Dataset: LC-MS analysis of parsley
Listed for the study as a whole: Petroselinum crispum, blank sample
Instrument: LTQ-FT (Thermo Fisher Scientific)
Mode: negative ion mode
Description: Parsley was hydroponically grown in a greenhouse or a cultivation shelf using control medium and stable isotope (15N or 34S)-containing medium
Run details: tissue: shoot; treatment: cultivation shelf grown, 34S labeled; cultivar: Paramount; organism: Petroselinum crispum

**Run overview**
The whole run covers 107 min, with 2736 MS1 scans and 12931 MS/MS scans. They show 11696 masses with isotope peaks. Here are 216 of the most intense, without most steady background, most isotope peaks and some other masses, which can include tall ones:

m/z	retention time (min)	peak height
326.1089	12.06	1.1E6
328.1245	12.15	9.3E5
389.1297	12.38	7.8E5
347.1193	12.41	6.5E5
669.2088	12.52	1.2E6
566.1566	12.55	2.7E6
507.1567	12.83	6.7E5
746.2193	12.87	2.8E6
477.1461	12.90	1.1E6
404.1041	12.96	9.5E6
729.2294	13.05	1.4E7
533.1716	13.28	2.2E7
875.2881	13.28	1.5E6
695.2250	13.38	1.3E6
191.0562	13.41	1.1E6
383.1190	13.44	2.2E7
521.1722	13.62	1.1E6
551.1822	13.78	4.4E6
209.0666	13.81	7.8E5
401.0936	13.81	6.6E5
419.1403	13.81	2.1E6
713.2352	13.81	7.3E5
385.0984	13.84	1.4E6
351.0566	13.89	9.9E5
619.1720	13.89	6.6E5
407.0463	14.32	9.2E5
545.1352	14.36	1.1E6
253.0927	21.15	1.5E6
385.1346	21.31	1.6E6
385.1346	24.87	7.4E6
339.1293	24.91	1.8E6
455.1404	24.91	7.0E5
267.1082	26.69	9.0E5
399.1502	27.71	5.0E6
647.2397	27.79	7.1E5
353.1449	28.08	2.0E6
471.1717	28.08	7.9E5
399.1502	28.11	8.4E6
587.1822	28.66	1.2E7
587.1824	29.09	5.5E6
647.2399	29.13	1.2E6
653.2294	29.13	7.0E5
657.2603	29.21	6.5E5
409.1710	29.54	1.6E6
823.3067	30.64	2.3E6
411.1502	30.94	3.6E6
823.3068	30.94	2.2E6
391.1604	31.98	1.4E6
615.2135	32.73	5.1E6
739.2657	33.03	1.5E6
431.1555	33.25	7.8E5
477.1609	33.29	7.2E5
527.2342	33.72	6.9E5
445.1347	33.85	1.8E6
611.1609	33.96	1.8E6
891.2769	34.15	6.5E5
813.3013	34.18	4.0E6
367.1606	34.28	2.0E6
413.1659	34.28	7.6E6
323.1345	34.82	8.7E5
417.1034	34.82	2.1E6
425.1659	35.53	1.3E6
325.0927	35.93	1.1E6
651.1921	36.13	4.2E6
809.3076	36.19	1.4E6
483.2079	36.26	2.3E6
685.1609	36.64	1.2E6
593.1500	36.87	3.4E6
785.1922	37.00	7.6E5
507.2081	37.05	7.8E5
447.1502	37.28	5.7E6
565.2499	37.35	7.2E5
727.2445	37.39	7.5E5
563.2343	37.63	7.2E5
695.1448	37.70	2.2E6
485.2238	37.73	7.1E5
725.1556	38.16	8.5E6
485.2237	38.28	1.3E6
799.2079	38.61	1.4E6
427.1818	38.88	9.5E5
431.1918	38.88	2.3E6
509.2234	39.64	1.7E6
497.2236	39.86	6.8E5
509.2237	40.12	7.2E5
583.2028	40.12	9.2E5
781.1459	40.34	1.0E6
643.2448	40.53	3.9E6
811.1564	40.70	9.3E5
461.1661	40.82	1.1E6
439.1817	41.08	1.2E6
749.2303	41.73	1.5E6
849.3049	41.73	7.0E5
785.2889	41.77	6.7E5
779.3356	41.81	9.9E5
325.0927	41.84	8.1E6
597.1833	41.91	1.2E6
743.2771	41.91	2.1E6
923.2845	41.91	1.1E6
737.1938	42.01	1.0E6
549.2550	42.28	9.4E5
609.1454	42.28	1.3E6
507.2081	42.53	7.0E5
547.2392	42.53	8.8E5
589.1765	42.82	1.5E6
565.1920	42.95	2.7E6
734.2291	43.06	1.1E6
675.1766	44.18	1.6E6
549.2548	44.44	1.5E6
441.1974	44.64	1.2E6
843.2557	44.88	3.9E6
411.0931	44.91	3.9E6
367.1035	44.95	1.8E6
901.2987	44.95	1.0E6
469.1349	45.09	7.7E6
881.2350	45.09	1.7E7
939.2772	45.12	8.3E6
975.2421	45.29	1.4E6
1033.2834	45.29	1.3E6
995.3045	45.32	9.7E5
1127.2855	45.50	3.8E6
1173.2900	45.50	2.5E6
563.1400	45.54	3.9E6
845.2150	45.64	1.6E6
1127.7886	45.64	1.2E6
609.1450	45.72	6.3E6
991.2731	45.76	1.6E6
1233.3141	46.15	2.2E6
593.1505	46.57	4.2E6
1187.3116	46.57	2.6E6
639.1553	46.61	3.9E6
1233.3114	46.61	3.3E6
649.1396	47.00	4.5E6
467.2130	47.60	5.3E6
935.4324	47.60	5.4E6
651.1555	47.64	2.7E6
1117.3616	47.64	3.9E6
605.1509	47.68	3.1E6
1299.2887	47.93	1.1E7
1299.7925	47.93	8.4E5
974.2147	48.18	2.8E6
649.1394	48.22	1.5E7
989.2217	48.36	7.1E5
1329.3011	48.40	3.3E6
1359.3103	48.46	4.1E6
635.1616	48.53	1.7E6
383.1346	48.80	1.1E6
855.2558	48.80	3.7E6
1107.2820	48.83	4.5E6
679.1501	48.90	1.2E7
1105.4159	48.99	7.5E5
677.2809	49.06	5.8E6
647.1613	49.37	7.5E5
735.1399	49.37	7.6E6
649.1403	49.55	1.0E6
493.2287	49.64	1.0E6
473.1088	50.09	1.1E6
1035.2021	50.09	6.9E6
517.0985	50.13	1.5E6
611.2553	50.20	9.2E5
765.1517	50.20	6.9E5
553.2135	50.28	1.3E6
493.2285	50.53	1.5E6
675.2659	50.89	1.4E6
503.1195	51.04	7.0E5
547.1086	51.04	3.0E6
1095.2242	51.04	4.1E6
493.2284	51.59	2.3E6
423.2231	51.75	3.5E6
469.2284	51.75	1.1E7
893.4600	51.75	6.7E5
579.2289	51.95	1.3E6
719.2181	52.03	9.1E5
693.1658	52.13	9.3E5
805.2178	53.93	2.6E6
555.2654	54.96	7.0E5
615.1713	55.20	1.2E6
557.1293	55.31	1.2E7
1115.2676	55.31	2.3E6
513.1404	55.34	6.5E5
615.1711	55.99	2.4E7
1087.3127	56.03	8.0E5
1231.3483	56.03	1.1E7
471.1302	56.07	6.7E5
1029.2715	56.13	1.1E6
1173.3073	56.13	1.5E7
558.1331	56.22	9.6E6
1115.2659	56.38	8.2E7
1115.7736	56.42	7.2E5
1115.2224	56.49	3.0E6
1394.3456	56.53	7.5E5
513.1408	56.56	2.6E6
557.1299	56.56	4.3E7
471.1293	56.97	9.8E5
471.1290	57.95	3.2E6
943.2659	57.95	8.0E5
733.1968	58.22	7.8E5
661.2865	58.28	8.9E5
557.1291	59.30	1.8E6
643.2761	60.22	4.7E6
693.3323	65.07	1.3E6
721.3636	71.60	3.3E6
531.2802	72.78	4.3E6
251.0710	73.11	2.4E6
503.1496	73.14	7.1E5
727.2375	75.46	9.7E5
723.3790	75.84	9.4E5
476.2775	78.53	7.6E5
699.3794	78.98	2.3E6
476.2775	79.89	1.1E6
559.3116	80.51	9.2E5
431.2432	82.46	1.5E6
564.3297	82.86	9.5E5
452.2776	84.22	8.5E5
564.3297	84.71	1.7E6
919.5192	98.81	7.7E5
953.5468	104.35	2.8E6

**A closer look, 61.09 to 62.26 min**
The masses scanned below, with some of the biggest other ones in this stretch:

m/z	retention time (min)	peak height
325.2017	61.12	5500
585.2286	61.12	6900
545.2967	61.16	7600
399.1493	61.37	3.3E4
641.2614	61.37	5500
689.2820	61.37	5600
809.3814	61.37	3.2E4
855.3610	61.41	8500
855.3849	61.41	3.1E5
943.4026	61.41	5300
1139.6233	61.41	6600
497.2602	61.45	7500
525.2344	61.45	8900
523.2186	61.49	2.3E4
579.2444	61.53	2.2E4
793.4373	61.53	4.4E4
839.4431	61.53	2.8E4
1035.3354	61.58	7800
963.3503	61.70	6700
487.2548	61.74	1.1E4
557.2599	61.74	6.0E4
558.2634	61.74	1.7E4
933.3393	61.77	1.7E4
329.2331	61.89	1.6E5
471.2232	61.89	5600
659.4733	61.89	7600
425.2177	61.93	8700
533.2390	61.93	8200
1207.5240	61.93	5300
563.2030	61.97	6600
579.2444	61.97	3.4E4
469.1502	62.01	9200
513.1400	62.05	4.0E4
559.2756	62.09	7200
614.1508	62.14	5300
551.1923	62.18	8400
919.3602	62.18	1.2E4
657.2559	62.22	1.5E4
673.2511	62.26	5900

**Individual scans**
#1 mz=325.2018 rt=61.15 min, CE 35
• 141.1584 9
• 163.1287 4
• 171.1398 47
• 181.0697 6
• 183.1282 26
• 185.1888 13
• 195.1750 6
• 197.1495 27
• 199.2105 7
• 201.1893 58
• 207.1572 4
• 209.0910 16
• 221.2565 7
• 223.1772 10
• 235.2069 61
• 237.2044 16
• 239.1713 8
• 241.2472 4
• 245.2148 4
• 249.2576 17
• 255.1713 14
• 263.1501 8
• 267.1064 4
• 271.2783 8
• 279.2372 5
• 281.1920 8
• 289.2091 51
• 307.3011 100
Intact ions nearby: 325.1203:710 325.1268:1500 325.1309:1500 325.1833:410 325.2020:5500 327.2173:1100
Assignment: Best ion formula, uncertain: C18H29O5-. Much of the strong signal is not assigned to this ion.

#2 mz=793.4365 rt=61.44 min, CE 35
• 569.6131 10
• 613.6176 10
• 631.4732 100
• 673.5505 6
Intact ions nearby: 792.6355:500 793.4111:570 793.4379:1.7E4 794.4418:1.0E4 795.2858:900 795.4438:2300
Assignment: Best ion formula, uncertain: C42H65O14-. Another ion of the same compound would help confirm this. Much of the strong signal is not assigned to this ion.

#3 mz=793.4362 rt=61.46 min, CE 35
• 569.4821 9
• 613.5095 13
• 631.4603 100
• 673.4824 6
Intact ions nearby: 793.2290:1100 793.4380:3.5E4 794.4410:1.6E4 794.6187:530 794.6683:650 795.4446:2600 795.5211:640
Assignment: Best ion formula, uncertain: C42H65O14-. Another ion of the same compound would help confirm this. (p = 0.75).
Assigned peaks: 631.4603: C38H63O7- loss of C4H2O7

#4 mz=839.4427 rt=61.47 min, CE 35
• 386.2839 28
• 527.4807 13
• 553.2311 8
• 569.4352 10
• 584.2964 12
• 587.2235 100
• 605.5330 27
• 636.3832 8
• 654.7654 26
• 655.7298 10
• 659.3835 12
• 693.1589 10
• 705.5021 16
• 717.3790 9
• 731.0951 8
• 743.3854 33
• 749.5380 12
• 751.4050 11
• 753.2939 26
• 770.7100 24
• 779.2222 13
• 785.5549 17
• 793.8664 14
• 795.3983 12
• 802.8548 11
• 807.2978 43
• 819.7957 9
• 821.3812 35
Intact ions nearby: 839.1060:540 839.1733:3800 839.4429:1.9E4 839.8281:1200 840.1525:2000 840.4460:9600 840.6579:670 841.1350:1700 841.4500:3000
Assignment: Best ion formula, uncertain: C43H67O16-. Much of the strong signal is not assigned to this ion.

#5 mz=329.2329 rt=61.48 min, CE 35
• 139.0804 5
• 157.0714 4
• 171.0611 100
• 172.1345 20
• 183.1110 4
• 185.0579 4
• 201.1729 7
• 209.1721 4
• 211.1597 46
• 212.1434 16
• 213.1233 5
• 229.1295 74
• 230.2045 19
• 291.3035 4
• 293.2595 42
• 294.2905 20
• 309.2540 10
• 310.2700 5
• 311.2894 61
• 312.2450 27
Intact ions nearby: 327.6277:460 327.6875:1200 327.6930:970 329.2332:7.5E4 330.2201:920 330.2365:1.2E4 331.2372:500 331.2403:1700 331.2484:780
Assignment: Best ion formula, uncertain: C18H33O5-. Much of the strong signal is not assigned to this ion.

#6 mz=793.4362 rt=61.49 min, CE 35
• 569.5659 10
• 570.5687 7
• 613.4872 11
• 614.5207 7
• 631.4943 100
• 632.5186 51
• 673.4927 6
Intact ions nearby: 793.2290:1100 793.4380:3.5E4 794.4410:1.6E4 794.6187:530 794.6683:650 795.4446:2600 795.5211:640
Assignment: Best ion formula, uncertain: C42H65O14-. Another ion of the same compound would help confirm this. Much of the strong signal is not assigned to this ion.

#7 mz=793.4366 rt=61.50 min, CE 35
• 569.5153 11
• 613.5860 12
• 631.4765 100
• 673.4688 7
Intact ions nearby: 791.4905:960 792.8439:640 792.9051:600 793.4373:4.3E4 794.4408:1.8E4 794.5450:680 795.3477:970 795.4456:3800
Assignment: Best ion formula, uncertain: C42H65O14-. Another ion of the same compound would help confirm this. Much of the strong signal is not assigned to this ion.

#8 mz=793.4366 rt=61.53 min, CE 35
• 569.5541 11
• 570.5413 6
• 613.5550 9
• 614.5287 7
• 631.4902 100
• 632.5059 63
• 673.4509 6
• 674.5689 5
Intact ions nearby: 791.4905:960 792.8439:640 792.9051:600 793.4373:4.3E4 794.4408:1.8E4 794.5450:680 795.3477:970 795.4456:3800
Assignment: Best ion formula, uncertain: C42H65O14-. Another ion of the same compound would help confirm this. Much of the strong signal is not assigned to this ion.

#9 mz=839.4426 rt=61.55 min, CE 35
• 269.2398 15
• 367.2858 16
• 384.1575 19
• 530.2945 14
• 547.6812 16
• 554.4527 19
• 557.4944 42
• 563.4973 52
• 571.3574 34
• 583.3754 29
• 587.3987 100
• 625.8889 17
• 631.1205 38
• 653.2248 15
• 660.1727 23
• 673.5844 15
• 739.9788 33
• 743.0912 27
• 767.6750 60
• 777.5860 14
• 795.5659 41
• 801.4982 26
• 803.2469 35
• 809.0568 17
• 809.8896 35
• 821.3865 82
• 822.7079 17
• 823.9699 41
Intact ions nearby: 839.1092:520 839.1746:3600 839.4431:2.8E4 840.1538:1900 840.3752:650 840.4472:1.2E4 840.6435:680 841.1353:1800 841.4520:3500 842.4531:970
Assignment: Best ion formula, uncertain: C43H67O16-. Much of the strong signal is not assigned to this ion.

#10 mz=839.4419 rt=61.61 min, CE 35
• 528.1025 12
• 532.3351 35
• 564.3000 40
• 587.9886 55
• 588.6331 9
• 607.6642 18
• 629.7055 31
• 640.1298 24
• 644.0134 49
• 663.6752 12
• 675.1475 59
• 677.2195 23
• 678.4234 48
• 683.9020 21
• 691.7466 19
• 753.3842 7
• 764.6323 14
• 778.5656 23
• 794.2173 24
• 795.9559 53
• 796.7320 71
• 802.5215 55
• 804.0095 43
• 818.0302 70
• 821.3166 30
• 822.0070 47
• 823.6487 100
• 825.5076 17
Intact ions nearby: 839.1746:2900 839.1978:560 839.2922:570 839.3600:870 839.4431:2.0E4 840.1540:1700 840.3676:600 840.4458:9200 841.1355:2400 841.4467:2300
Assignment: Best ion formula, uncertain: C43H67O16-. Much of the strong signal is not assigned to this ion.

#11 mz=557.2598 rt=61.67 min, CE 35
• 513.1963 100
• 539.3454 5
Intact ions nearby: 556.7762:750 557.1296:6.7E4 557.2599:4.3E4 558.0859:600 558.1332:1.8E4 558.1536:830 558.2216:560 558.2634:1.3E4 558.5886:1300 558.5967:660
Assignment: Tentative formulas, best first: C27H41O12-, score 0.85. Top candidate: [M-H]- of C27H42O12. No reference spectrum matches. The spectrum may be mixed.

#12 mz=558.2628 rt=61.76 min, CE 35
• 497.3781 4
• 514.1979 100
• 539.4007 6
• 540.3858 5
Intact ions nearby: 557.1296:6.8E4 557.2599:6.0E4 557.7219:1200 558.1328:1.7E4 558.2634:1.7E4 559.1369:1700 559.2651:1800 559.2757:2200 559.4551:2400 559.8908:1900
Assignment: Tentative formulas, best first: C30H41NO7P-, score 0.25. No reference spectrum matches. The spectrum may be mixed.

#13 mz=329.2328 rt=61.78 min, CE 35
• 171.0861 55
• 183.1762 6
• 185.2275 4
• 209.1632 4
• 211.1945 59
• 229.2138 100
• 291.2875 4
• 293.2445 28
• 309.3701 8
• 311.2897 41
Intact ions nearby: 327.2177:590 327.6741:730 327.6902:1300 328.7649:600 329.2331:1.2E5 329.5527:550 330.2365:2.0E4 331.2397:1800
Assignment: Best ion formula, uncertain: C18H33O5-. Much of the strong signal is not assigned to this ion.

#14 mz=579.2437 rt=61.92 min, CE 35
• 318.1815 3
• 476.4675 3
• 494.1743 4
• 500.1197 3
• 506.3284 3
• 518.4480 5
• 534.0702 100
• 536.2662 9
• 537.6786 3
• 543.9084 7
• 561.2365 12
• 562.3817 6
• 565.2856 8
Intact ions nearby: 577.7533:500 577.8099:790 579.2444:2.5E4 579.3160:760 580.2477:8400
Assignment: Best ion formula, uncertain: C29H39O12-. Much of the strong signal is not assigned to this ion.

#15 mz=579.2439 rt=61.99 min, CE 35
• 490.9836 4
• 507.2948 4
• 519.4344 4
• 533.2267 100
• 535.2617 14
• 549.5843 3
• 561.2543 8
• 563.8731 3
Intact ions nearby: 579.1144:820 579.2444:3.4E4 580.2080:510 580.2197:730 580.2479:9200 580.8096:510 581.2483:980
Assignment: Tentative formulas, best first: C23H40N4O11P-, score 0.54. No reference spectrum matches.

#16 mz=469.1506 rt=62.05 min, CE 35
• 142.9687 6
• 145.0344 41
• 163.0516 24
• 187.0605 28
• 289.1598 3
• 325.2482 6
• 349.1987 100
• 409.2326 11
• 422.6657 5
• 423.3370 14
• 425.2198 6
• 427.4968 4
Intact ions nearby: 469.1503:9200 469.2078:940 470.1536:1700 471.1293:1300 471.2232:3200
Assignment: Tentative formulas, best first: C17H31N2O9P2-, score 0.14. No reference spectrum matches.

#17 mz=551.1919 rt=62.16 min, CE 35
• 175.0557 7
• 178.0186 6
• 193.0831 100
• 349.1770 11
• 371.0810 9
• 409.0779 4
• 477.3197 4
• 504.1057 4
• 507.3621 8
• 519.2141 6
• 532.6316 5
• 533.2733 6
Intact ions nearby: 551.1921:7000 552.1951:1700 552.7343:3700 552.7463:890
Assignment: Tentative formulas, best first: C22H35N2O12S-, score 0.35. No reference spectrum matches.

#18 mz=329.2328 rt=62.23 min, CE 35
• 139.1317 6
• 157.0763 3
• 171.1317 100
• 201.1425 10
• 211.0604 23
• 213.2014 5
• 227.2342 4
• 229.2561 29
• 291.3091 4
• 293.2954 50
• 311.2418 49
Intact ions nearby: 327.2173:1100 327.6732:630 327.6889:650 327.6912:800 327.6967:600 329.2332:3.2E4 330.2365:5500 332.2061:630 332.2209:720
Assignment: Best ion formula, uncertain: C18H33O5-. Much of the strong signal is not assigned to this ion.

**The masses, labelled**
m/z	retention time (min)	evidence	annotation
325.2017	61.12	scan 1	tentatively C18H29O5- (the spectrum may be mixed)
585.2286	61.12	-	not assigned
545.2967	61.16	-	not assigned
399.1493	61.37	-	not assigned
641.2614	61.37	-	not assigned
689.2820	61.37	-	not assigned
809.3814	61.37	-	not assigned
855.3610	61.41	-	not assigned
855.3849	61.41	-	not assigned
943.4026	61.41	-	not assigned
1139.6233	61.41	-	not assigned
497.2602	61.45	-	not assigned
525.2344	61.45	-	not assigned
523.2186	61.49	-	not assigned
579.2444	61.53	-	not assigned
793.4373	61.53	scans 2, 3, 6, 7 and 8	tentatively C42H65O14- (the spectrum may be mixed)
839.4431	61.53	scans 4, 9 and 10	tentatively C43H67O16- (the spectrum may be mixed)
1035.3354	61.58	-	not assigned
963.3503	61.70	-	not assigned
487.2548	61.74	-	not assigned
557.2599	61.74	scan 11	not assigned
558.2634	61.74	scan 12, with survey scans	probably an isotope peak of 557.2599
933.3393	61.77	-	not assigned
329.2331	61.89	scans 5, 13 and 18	tentatively C18H33O5- (the spectrum may be mixed)
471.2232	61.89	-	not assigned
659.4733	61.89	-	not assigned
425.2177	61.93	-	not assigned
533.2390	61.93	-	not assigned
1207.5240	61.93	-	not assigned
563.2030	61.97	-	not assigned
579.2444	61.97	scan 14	tentatively C29H39O12- (the spectrum may be mixed)
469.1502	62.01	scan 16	not assigned
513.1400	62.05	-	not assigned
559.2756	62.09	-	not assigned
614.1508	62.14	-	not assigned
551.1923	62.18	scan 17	not assigned
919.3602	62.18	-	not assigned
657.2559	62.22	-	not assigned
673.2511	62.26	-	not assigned